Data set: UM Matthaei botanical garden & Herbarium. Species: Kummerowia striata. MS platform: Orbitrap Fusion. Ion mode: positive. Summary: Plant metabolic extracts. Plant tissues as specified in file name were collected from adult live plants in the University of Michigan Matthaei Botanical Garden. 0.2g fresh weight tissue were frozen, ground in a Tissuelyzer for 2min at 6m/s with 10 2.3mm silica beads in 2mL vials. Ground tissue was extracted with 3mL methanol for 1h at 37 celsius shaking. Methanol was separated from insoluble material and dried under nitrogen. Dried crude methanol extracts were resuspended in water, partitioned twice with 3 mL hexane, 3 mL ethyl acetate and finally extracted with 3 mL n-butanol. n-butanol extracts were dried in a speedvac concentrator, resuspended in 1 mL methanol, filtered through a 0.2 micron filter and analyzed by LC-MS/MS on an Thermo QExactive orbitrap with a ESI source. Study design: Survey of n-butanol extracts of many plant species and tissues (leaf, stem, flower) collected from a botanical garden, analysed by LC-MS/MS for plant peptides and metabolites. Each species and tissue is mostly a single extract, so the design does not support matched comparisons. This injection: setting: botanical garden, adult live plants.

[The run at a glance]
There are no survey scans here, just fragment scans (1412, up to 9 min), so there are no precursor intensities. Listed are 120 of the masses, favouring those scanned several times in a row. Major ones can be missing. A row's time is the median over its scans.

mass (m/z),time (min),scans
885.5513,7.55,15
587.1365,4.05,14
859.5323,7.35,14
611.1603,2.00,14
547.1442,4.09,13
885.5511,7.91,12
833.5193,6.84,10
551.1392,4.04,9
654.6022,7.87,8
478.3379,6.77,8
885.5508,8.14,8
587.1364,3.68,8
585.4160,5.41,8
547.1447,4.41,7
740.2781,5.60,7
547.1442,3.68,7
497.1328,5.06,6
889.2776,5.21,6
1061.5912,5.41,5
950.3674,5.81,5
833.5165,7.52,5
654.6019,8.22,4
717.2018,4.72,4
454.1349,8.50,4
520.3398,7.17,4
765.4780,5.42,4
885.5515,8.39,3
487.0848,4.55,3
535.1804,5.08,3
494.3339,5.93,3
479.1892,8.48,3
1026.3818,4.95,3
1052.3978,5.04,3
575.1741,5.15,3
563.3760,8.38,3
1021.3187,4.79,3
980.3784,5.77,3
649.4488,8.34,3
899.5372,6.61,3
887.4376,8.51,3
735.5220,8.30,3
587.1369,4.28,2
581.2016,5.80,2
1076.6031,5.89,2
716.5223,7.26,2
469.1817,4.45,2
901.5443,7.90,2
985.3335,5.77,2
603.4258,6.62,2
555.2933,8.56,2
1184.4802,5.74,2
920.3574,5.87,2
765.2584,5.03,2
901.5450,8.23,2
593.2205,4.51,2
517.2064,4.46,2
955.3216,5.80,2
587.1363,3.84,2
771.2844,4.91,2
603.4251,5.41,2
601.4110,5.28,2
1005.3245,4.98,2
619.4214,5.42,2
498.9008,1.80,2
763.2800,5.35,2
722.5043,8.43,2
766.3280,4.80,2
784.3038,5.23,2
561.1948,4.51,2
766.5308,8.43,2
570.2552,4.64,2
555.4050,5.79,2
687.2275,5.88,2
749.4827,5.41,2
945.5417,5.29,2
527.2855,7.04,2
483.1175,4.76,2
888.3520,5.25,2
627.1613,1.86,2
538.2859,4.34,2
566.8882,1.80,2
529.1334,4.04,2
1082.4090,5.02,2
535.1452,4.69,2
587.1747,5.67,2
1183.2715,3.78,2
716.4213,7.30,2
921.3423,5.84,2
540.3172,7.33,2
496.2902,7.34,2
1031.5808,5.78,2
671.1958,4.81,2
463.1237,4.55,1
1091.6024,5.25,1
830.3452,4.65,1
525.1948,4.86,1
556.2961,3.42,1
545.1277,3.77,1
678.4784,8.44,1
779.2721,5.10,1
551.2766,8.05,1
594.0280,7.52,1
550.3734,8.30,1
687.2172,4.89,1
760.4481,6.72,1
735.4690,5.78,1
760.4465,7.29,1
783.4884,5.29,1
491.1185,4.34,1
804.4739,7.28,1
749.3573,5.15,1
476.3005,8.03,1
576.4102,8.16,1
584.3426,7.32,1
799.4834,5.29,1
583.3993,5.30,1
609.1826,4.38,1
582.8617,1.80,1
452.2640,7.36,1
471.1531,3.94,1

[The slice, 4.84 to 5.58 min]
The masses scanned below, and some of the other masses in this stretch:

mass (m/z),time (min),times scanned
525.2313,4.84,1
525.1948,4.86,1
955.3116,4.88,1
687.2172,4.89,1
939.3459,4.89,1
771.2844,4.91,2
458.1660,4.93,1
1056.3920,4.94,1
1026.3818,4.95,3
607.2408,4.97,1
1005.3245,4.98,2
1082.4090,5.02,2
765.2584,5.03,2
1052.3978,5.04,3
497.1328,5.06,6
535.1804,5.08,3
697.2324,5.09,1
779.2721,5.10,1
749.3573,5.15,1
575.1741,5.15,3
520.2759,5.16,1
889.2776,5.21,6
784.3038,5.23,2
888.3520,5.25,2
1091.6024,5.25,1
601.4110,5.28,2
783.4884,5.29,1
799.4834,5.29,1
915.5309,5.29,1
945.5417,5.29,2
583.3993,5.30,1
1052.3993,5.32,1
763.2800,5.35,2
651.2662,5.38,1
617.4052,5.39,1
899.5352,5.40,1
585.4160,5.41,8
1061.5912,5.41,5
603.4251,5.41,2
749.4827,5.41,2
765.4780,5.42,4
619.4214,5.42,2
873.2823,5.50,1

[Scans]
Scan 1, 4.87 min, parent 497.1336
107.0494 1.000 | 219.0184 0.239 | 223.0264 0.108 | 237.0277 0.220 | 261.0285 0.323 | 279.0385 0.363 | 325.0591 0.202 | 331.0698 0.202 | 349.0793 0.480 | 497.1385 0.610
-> Small ions: 107.0494 C7H7O+. Tentative formulas, best first: C20H25N4O9S+ 0.10. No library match.

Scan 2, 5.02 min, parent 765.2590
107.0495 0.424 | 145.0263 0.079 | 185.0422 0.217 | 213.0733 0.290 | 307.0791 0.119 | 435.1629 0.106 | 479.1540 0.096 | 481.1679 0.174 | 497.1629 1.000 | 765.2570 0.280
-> Likely formula C34H46O18 ([M+Na]+, ion C34H46NaO18+). Likely class: Organooxygen compounds.
Assigned peaks: 765.2570 precursor; 497.1629 C21H30NaO12+; 481.1679 C21H30NaO11+; 435.1629 C20H28NaO9+; 307.0791 C13H16NaO7+; 213.0733 C8H14NaO5+; 185.0422 C6H10NaO5+; 145.0263 C7H6NaO2+; 107.0495 C7H7O+

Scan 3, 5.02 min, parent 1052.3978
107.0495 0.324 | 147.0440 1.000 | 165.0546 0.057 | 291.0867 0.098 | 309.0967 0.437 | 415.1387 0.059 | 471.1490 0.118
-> Tentatively CC(C)CC(CC(=O)OCc1ccc(OC2OC(CO)C(O)C(O)C2O)cc1)(OC1OC(CO)C(O)C(O)C1OC(=O)C=Cc1ccc(O)cc1)C(=O)OCc1ccc(OC2OC(CO)C(O)C(O)C2O)cc1 or a related isomer (C49H62O24, [M+NH4]+). Likely class: Organooxygen compounds.
Assigned peaks: 471.1490 C21H27O12+; 415.1387 C22H23O8+; 309.0967 C15H17O7+; 291.0867 C15H15O6+; 165.0546 C9H9O3+; 147.0440 C9H7O2+; 107.0495 C7H7O+
Ranked candidates for C49H62O24 [M+NH4]+: 42% CC(C)CC(CC(=O)OCc1ccc(OC2OC(CO)C(O)C(O)C2O)cc1)(OC1OC(CO)C(O)C(O)C1OC(=O)C=Cc1ccc(O)cc1)C(=O)OCc1ccc(OC2OC(CO)C(O)C(O)C2O)cc1; 58% not listed

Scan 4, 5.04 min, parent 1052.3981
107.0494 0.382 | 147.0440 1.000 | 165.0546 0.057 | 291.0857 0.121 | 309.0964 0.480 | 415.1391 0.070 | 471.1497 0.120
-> Tentatively CC(C)CC(CC(=O)OCc1ccc(OC2OC(CO)C(O)C(O)C2O)cc1)(OC1OC(CO)C(O)C(O)C1OC(=O)C=Cc1ccc(O)cc1)C(=O)OCc1ccc(OC2OC(CO)C(O)C(O)C2O)cc1 or a related isomer (C49H62O24, [M+NH4]+). Likely class: Organooxygen compounds.
Assigned peaks: 471.1497 C21H27O12+; 415.1391 C22H23O8+; 309.0964 C15H17O7+; 291.0857 C15H15O6+; 165.0546 C9H9O3+; 147.0440 C9H7O2+; 107.0494 C7H7O+
Ranked candidates for C49H62O24 [M+NH4]+: 42% CC(C)CC(CC(=O)OCc1ccc(OC2OC(CO)C(O)C(O)C2O)cc1)(OC1OC(CO)C(O)C(O)C1OC(=O)C=Cc1ccc(O)cc1)C(=O)OCc1ccc(OC2OC(CO)C(O)C(O)C2O)cc1; 58% not listed

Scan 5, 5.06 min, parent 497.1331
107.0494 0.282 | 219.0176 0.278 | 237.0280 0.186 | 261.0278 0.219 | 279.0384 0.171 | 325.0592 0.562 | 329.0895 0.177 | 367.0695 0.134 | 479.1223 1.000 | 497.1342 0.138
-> Mass differences fit H2O to 479.1223. Small ions: 107.0494 C7H7O+. Tentative formulas, best first: C20H25N4O9S+ 0.21. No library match.

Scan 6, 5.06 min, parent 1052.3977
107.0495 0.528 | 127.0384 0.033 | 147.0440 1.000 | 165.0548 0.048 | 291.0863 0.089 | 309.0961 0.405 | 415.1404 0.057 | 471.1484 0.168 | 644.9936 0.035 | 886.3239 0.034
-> Tentatively CC(C)CC(CC(=O)OCc1ccc(OC2OC(CO)C(O)C(O)C2O)cc1)(OC1OC(CO)C(O)C(O)C1OC(=O)C=Cc1ccc(O)cc1)C(=O)OCc1ccc(OC2OC(CO)C(O)C(O)C2O)cc1 or a related isomer (C49H62O24, [M+NH4]+). Likely class: Organooxygen compounds.
Assigned peaks: 471.1484 C21H27O12+; 415.1404 C22H23O8+; 309.0961 C15H17O7+; 291.0863 C15H15O6+; 165.0548 C9H9O3+; 147.0440 C9H7O2+; 107.0495 C7H7O+
Ranked candidates for C49H62O24 [M+NH4]+: 42% CC(C)CC(CC(=O)OCc1ccc(OC2OC(CO)C(O)C(O)C2O)cc1)(OC1OC(CO)C(O)C(O)C1OC(=O)C=Cc1ccc(O)cc1)C(=O)OCc1ccc(OC2OC(CO)C(O)C(O)C2O)cc1; 58% not listed

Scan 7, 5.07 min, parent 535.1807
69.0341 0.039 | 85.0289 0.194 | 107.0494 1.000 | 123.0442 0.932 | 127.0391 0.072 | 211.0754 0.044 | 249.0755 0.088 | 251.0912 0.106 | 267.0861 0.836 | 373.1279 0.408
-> The ion is C26H31O12+. Likely class: Organooxygen compounds.
Assigned peaks: 373.1279 C20H21O7+; 267.0861 C13H15O6+; 251.0912 C13H15O5+; 249.0755 C13H13O5+; 211.0754 C14H11O2+; 127.0391 C6H7O3+; 123.0442 C7H7O2+; 107.0494 C7H7O+; 85.0289 C4H5O2+

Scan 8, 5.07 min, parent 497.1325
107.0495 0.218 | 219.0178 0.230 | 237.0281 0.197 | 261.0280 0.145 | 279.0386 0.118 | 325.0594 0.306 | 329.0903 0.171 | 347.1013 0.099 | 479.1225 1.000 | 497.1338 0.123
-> Mass differences fit H2O to 479.1225. Small ions: 107.0495 C7H7O+. Tentative formulas, best first: C26H22N2NaO7+ 0.30. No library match.

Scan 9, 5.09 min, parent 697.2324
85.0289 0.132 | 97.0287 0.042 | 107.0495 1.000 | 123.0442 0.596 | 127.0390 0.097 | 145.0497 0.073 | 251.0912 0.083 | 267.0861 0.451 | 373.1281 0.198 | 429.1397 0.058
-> Ion formula probably C32H41O17+.
Assigned peaks: 429.1397 C19H25O11+; 373.1281 C20H21O7+; 267.0861 C13H15O6+; 251.0912 C13H15O5+; 145.0497 C6H9O4+; 127.0390 C6H7O3+; 123.0442 C7H7O2+; 107.0495 C7H7O+; 97.0287 C5H5O2+; 85.0289 C4H5O2+

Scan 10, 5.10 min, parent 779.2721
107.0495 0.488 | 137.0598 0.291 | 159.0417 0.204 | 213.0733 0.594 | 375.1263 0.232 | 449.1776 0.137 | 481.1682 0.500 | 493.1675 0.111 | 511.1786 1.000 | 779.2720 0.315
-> Ion formula probably C35H48NaO18+. Another ion of the same compound would help confirm this.
Assigned peaks: 779.2720 precursor; 511.1786 C22H32NaO12+; 493.1675 C22H30NaO11+; 481.1682 C21H30NaO11+; 449.1776 C21H30NaO9+; 375.1263 C14H24NaO10+; 213.0733 C8H14NaO5+; 159.0417 C8H8NaO2+; 137.0598 C8H9O2+; 107.0495 C7H7O+

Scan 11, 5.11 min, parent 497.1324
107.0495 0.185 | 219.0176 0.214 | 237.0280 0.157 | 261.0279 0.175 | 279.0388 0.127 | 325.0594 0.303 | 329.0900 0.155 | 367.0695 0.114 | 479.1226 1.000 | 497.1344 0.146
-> Mass differences fit H2O to 479.1226. Small ions: 107.0495 C7H7O+. Tentative formulas, best first: C26H22N2NaO7+ 0.11. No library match.

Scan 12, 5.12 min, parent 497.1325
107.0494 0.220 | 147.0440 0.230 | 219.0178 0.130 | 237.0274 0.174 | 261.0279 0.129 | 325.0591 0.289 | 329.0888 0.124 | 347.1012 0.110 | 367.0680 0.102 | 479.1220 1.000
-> Mass differences fit H2O to 479.1220. Small ions: 107.0494 C7H7O+. Tentative formulas, best first: C26H22N2NaO7+ 0.11. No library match.

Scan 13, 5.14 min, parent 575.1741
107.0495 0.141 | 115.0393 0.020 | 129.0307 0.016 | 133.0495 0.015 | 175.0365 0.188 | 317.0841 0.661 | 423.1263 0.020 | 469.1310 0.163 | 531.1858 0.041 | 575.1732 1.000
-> Likely formula C26H32O13 ([M+Na]+, ion C26H32NaO13+).
Assigned peaks: 575.1732 precursor; 531.1858 C25H32NaO11+ loss of CO2; 469.1310 C19H26NaO12+; 317.0841 C11H18NaO9+; 175.0365 C8H8NaO3+; 107.0495 C7H7O+

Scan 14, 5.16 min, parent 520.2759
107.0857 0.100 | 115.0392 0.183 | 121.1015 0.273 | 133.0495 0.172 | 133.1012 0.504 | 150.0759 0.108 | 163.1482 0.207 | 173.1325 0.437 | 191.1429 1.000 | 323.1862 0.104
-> Likely formula C24H38O11 ([M+NH4]+, ion C24H42NO11+).
Assigned peaks: 323.1862 C18H27O5+; 191.1429 C13H19O+; 173.1325 C13H17+; 163.1482 C12H19+; 150.0759 C5H12NO4+; 133.1012 C10H13+; 133.0495 C5H9O4+; 121.1015 C9H13+; 115.0392 C5H7O3+; 107.0857 C8H11+
Ranked candidates for C24H38O11 [M+NH4]+: 23% CC(=O)C=CC1=C(C)CC(OC2OC(COC3OCC(O)(CO)C3O)C(O)C(O)C2O)CC1(C)C; 4% CC1=CC(=O)CC(C)(C)C1C=CC(C)OC1OC(CO)C(O)C(O)C1OC1OCC(O)(CO)C1O; 73% not listed

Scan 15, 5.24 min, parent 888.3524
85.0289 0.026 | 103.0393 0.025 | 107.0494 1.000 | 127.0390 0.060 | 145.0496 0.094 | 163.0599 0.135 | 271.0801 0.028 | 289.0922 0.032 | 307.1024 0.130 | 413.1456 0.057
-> Small ions: 127.0390 C6H7O3+, 107.0494 C7H7O+. No formula scored well. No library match.

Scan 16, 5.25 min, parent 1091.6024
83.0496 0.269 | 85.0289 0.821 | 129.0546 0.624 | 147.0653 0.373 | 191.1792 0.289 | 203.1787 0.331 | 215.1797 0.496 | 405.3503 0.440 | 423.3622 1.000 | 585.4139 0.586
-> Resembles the [M+H]+ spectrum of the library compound (CC1(C)CCC2(COC3OC(CO)C(O)C(O)C3O)C(O)CC3(C)C(=CCC4C5(C)CCC(OC6OC(COC7OC(COC8OCC(O)C(O)C8O)C(O)C(O)C7O)C(O)C(O)C6O)C(C)(C)C5CCC43C)C2C1, m/z 1077.5840); the precursor differs by +CH2. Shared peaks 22, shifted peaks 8. So [M+H]+ of C54H90O22. The scaffold is a hypothesis.
Assigned peaks: 423.3622 C30H47O+; 405.3503 C30H45+; 215.1797 C16H23+; 203.1787 C15H23+; 191.1792 C14H23+; 147.0653 C6H11O4+; 129.0546 C6H9O3+; 85.0289 C4H5O2+

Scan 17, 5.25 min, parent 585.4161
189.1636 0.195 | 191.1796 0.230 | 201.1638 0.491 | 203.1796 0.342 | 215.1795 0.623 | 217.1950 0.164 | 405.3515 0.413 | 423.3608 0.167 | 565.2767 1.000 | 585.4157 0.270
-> Ion formula probably C36H57O6+. This scan alone may not settle the call.
Assigned peaks: 585.4157 precursor; 423.3608 C30H47O+; 405.3515 C30H45+; 217.1950 C16H25+; 215.1795 C16H23+; 203.1796 C15H23+; 201.1638 C15H21+; 191.1796 C14H23+; 189.1636 C14H21+
Ranked candidates for C36H56O6 [M+H]+: 8% CC(=O)OC1C(OC(C)=O)C2(C)CCC3(C)C(=CCC4C5(C)CCC(OC(C)=O)C(C)(C)C5CCC43C)C2CC1(C)C; 4% C=C(C)C1CCC2(C(=O)O)CCC3(C)C(CCC4C5(C)CCC(OC(=O)CC(C)(C)OC=O)C(C)(C)C5CCC43C)C12; 4% CC1=C(O)C(=O)CC(OC2CC(C)(C)CC3C4=CCC5C6(C)CCC(O)C(C)(CO)C6CCC5(C)C4(C)CCC23C)O1; 3% CC(=O)OCC1(C)CCC2(COC(C)=O)CCC3(C)C(=CCC4C5(C)CCC(OC(C)=O)C(C)(C)C5CCC43C)C2C1; 3% C=C(C)C1CCC2(C(=O)OCOC(C)=O)CCC3(C)C(CCC4C5(C)CCC(OC(=O)CC)C(C)(C)C5CCC43C)C12; 78% not listed

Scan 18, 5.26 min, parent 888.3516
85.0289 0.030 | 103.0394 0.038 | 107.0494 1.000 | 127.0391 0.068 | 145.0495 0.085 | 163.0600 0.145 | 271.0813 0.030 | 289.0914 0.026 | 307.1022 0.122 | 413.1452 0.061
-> Small ions: 127.0391 C6H7O3+, 107.0494 C7H7O+. No formula scored well. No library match.

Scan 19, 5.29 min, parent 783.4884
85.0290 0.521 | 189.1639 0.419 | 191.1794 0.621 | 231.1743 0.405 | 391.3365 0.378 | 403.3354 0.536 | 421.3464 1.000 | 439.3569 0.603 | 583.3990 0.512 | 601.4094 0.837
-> Likely formula C42H70O13 ([M+H]+, ion C42H71O13+).
Assigned peaks: 601.4094 C36H57O7+; 439.3569 C30H47O2+; 421.3464 C30H45O+; 403.3354 C30H43+; 391.3365 C29H43+; 231.1743 C16H23O+; 191.1794 C14H23+; 189.1639 C14H21+; 85.0290 C4H5O2+

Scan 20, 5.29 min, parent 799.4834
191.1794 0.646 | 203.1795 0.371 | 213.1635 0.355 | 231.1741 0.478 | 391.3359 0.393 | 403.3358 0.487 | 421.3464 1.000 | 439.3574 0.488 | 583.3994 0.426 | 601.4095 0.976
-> Likely formula C42H70O14 ([M+H]+, ion C42H71O14+).
Assigned peaks: 601.4095 C36H57O7+; 439.3574 C30H47O2+; 421.3464 C30H45O+; 403.3358 C30H43+; 391.3359 C29H43+; 231.1741 C16H23O+; 213.1635 C16H21+; 203.1795 C15H23+; 191.1794 C14H23+

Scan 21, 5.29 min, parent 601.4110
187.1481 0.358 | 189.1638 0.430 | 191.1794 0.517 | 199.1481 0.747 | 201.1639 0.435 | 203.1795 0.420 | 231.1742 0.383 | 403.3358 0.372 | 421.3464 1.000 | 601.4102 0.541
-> The ion is C36H57O7+. Likely class: Prenol lipids.
Assigned peaks: 601.4102 precursor; 421.3464 C30H45O+; 403.3358 C30H43+; 231.1742 C16H23O+; 203.1795 C15H23+; 201.1639 C15H21+; 199.1481 C15H19+; 191.1794 C14H23+; 189.1638 C14H21+; 187.1481 C14H19+

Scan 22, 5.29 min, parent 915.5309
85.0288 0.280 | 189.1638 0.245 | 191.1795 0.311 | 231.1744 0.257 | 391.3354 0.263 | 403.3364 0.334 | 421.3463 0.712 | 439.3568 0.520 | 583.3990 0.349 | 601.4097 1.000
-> Likely formula C47H78O17 ([M+H]+, ion C47H79O17+).
Assigned peaks: 601.4097 C36H57O7+; 583.3990 C36H55O6+; 439.3568 C30H47O2+; 421.3463 C30H45O+; 403.3364 C30H43+; 391.3354 C29H43+; 231.1744 C16H23O+; 191.1795 C14H23+; 189.1638 C14H21+; 85.0288 C4H5O2+

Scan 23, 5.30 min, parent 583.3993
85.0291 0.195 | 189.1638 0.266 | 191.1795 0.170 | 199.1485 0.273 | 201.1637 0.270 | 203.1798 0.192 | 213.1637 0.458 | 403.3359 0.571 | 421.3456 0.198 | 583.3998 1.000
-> The ion is C36H55O6+. Likely class: Prenol lipids.
Assigned peaks: 583.3998 precursor; 421.3456 C30H45O+; 403.3359 C30H43+; 213.1637 C16H21+; 203.1798 C15H23+; 201.1637 C15H21+; 199.1485 C15H19+; 191.1795 C14H23+; 189.1638 C14H21+; 85.0291 C4H5O2+

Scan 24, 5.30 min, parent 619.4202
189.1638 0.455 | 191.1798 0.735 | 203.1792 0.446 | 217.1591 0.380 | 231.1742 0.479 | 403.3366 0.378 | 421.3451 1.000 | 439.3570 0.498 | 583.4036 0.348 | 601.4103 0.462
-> Likely formula C36H58O8 ([M+H]+, ion C36H59O8+).
Assigned peaks: 601.4103 C36H57O7+ loss of H2O; 439.3570 C30H47O2+; 421.3451 C30H45O+; 231.1742 C16H23O+; 217.1591 C15H21O+; 203.1792 C15H23+; 191.1798 C14H23+; 189.1638 C14H21+

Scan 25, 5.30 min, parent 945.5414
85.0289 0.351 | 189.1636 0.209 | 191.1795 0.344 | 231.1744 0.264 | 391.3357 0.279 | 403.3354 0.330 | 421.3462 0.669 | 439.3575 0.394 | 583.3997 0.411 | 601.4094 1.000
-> Likely formula C48H80O18 ([M+H]+, ion C48H81O18+). Likely class: Prenol lipids.
Assigned peaks: 601.4094 C36H57O7+; 583.3997 C36H55O6+; 439.3575 C30H47O2+; 421.3462 C30H45O+; 403.3354 C30H43+; 391.3357 C29H43+; 231.1744 C16H23O+; 191.1795 C14H23+; 189.1636 C14H21+; 85.0289 C4H5O2+

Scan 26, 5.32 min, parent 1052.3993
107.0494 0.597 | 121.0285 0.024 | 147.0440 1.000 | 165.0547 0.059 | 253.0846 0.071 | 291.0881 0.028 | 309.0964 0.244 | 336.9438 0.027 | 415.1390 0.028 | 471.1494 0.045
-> Tentatively CC(C)CC(CC(=O)OCc1ccc(OC2OC(CO)C(O)C(O)C2O)cc1)(OC1OC(CO)C(O)C(O)C1OC(=O)C=Cc1ccc(O)cc1)C(=O)OCc1ccc(OC2OC(CO)C(O)C(O)C2O)cc1 or a related isomer (C49H62O24, [M+NH4]+). Likely class: Organooxygen compounds.
Assigned peaks: 471.1494 C21H27O12+; 309.0964 C15H17O7+; 165.0547 C9H9O3+; 147.0440 C9H7O2+; 107.0494 C7H7O+
Ranked candidates for C49H62O24 [M+NH4]+: 42% CC(C)CC(CC(=O)OCc1ccc(OC2OC(CO)C(O)C(O)C2O)cc1)(OC1OC(CO)C(O)C(O)C1OC(=O)C=Cc1ccc(O)cc1)C(=O)OCc1ccc(OC2OC(CO)C(O)C(O)C2O)cc1; 58% not listed

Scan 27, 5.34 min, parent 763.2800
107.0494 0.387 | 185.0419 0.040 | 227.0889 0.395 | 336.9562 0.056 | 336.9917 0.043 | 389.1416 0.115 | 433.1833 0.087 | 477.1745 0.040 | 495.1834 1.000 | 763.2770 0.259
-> Ion formula probably C35H48NaO17+.
Assigned peaks: 763.2770 precursor; 495.1834 C22H32NaO11+; 433.1833 C21H30NaO8+; 389.1416 C15H26NaO10+; 227.0889 C9H16NaO5+; 107.0494 C7H7O+

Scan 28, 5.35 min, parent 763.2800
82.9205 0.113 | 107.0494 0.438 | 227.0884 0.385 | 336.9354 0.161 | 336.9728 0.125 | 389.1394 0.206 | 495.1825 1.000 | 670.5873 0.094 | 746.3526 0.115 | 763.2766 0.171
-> Ion formula probably C35H48NaO17+. This scan alone may not settle the call.
Assigned peaks: 763.2766 precursor; 495.1825 C22H32NaO11+; 389.1394 C24H21O5+; 227.0884 C9H16NaO5+; 107.0494 C7H7O+

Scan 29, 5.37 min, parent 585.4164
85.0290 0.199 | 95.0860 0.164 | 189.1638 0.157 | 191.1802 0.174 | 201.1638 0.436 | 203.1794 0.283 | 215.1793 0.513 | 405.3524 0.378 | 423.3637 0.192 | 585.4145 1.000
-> Ion formula probably C36H57O6+. Another ion of the same compound would help confirm this.
Assigned peaks: 585.4145 precursor; 423.3637 C30H47O+; 405.3524 C30H45+; 215.1793 C16H23+; 203.1794 C15H23+; 201.1638 C15H21+; 191.1802 C14H23+; 189.1638 C14H21+; 95.0860 C7H11+; 85.0290 C4H5O2+

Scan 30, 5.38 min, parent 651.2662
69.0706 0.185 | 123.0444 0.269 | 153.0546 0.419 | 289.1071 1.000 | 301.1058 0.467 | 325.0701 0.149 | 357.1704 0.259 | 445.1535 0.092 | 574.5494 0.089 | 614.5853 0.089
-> Small ions: 123.0444 C7H7O2+, 69.0706 C5H9+. No formula scored well. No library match.

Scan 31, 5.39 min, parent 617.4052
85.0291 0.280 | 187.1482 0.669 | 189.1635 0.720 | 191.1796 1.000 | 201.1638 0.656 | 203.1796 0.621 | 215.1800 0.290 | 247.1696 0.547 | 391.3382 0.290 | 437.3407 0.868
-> Likely formula C36H58O9 ([M+H-H2O]+, ion C36H57O8+). Likely class: Prenol lipids.
Assigned peaks: 437.3407 C30H45O2+; 391.3382 C29H43+; 247.1696 C16H23O2+; 215.1800 C16H23+; 203.1796 C15H23+; 201.1638 C15H21+; 191.1796 C14H23+; 189.1635 C14H21+; 187.1482 C14H19+; 85.0291 C4H5O2+
Ranked candidates for C36H58O9 [M+H-H2O]+: 7% hederagenin 28-O-glucopyranosyl ester, CC1(C)CCC2(C(=O)OC3OC(CO)C(O)C(O)C3O)CCC3(C)C(=CCC4C5(C)CCC(O)C(C)(CO)C5CCC43C)C2C1; 6% Hederoside B, CC1(C)CCC2(C(=O)O)CCC3(C)C(=CCC4C5(C)CCC(OC6OC(CO)C(O)C(O)C6O)C(C)(CO)C5CCC43C)C2C1; 87% not listed

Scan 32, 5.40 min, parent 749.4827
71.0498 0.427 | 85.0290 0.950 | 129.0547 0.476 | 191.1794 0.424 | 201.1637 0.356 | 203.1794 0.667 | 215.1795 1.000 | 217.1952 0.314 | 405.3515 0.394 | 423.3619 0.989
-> Likely formula C42H68O11 ([M+H]+, ion C42H69O11+). Likely class: Prenol lipids.
Assigned peaks: 423.3619 C30H47O+; 405.3515 C30H45+; 217.1952 C16H25+; 215.1795 C16H23+; 203.1794 C15H23+; 201.1637 C15H21+; 191.1794 C14H23+; 129.0547 C6H9O3+; 85.0290 C4H5O2+; 71.0498 C4H7O+

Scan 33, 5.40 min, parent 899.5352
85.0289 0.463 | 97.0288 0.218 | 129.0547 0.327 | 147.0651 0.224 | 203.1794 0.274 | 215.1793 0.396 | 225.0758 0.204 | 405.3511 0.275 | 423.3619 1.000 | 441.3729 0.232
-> Likely formula C47H78O16 ([M+H]+, ion C47H79O16+). Likely class: Prenol lipids.
Assigned peaks: 441.3729 C30H49O2+; 423.3619 C30H47O+; 405.3511 C30H45+; 225.0758 C11H13O5+; 215.1793 C16H23+; 203.1794 C15H23+; 147.0651 C6H11O4+; 129.0547 C6H9O3+; 97.0288 C5H5O2+; 85.0289 C4H5O2+

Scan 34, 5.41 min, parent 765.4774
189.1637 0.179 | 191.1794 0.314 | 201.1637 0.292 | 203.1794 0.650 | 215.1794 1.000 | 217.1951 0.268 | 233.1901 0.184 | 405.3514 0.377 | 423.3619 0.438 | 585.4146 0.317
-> The ion is C42H69O12+. Likely class: Prenol lipids.
Assigned peaks: 585.4146 C36H57O6+; 423.3619 C30H47O+; 405.3514 C30H45+; 233.1901 C16H25O+; 217.1951 C16H25+; 215.1794 C16H23+; 203.1794 C15H23+; 201.1637 C15H21+; 191.1794 C14H23+; 189.1637 C14H21+

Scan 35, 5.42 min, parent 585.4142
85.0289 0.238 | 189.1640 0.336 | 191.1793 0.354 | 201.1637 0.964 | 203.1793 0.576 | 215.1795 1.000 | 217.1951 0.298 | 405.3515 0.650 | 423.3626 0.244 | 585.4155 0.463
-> The ion is C36H57O6+. Another ion of the same compound would help confirm this.
Assigned peaks: 585.4155 precursor; 423.3626 C30H47O+; 405.3515 C30H45+; 217.1951 C16H25+; 215.1795 C16H23+; 203.1793 C15H23+; 201.1637 C15H21+; 191.1793 C14H23+; 189.1640 C14H21+; 85.0289 C4H5O2+

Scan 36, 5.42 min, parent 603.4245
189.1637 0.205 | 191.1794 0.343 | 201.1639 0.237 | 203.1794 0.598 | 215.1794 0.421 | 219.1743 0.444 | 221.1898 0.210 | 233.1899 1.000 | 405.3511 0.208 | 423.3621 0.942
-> The ion is C36H59O7+. Likely class: Prenol lipids.
Assigned peaks: 423.3621 C30H47O+; 405.3511 C30H45+; 233.1899 C16H25O+; 221.1898 C15H25O+; 219.1743 C15H23O+; 215.1794 C16H23+; 203.1794 C15H23+; 201.1639 C15H21+; 191.1794 C14H23+; 189.1637 C14H21+

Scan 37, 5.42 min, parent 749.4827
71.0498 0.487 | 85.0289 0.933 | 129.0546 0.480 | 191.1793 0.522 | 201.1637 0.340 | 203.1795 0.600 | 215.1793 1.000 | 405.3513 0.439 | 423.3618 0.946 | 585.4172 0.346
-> Likely formula C42H68O11 ([M+H]+, ion C42H69O11+).
Assigned peaks: 585.4172 C36H57O6+; 423.3618 C30H47O+; 405.3513 C30H45+; 215.1793 C16H23+; 203.1795 C15H23+; 201.1637 C15H21+; 191.1793 C14H23+; 129.0546 C6H9O3+; 85.0289 C4H5O2+; 71.0498 C4H7O+

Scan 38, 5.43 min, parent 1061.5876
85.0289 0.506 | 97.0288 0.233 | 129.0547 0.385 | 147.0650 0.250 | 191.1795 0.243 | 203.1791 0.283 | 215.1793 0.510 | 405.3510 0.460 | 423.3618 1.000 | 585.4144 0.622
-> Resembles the [M+H]+ spectrum of a known compound (CC1(C)CCC2(COC3OC(CO)C(O)C(O)C3O)C(O)CC3(C)C(=CCC4C5(C)CCC(OC6OC(COC7OC(COC8OCC(O)C(O)C8O)C(O)C(O)C7O)C(O)C(O)C6O)C(C)(C)C5CCC43C)C2C1, m/z 1077.5840); the precursor differs by -O. 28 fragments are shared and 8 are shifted. Ion C53H89O21+, neutral C53H88O21. Reads as one oxygen fewer (a deoxy form). Treat the relationship as a lead only.
Assigned peaks: 585.4144 C36H57O6+; 423.3618 C30H47O+; 405.3510 C30H45+; 215.1793 C16H23+; 203.1791 C15H23+; 191.1795 C14H23+; 147.0650 C6H11O4+; 129.0547 C6H9O3+; 97.0288 C5H5O2+; 85.0289 C4H5O2+

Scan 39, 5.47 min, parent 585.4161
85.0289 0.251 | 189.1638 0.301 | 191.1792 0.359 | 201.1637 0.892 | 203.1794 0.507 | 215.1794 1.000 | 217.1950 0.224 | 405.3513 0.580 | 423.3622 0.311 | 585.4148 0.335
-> Ion formula probably C36H57O6+. Another ion of the same compound would help confirm this.
Assigned peaks: 585.4148 precursor; 423.3622 C30H47O+; 405.3513 C30H45+; 217.1950 C16H25+; 215.1794 C16H23+; 203.1794 C15H23+; 201.1637 C15H21+; 191.1792 C14H23+; 189.1638 C14H21+; 85.0289 C4H5O2+

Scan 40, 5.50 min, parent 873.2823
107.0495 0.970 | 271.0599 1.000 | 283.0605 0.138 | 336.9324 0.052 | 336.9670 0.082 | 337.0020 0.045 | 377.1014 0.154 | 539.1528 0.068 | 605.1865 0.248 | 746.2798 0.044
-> Ion formula probably C40H50NaO20+. Another ion of the same compound would help confirm this.
Assigned peaks: 337.0020 C8H10NaO13+; 283.0605 C16H11O5+; 271.0599 C15H11O5+; 107.0495 C7H7O+

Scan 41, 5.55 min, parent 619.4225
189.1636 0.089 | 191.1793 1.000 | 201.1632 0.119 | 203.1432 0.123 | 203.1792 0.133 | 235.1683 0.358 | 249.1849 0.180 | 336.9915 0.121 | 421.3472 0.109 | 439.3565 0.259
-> Tentative formulas, best first: C36H59O8+ 0.32. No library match.

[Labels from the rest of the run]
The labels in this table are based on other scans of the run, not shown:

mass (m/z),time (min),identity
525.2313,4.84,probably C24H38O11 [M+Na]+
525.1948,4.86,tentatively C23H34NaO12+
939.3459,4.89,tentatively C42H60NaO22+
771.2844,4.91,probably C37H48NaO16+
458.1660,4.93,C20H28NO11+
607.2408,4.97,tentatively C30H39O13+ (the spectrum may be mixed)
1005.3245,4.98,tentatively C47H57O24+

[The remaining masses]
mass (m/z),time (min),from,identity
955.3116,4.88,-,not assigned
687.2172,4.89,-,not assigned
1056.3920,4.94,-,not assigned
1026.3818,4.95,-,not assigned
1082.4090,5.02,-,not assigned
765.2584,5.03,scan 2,probably C34H46O18 [M+Na]+
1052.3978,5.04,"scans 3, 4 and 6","tentatively CC(C)CC(CC(=O)OCc1ccc(OC2OC(CO)C(O)C(O)C2O)cc1)(OC1OC(CO)C(O)C(O)C1OC(=O)C=Cc1ccc(O)cc1)C(=O)OCc1ccc(OC2OC(CO)C(O)C(O)C2O)cc1 or an isomer, C49H62O24 [M+NH4]+"
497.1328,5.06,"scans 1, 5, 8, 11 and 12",not assigned
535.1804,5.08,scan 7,C26H31O12+
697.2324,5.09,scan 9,tentatively C32H41O17+
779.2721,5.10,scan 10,tentatively C35H48NaO18+
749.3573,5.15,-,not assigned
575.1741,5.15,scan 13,probably C26H32O13 [M+Na]+
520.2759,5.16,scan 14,probably C24H38O11 [M+NH4]+
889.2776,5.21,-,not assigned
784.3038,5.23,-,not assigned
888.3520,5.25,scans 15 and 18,not assigned
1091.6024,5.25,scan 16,probably C54H90O22 [M+H]+
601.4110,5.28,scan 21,C36H57O7+
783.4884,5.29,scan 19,probably C42H70O13 [M+H]+
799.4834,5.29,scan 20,probably C42H70O14 [M+H]+
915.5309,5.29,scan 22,probably C47H78O17 [M+H]+
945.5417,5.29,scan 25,probably C48H80O18 [M+H]+
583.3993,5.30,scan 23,C36H55O6+
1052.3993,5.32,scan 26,"tentatively CC(C)CC(CC(=O)OCc1ccc(OC2OC(CO)C(O)C(O)C2O)cc1)(OC1OC(CO)C(O)C(O)C1OC(=O)C=Cc1ccc(O)cc1)C(=O)OCc1ccc(OC2OC(CO)C(O)C(O)C2O)cc1 or an isomer, C49H62O24 [M+NH4]+"
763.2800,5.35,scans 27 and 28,tentatively C35H48NaO17+
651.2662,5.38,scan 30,not assigned
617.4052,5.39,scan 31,probably C36H58O9 [M+H-H2O]+
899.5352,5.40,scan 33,probably C47H78O16 [M+H]+
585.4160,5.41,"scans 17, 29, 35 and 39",tentatively C36H57O6+
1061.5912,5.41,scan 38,probably C53H88O21 [M+H]+
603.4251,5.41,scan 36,C36H59O7+
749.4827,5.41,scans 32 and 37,probably C42H68O11 [M+H]+
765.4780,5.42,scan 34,C42H69O12+
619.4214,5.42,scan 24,probably C36H58O8 [M+H]+
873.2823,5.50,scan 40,tentatively C40H50NaO20+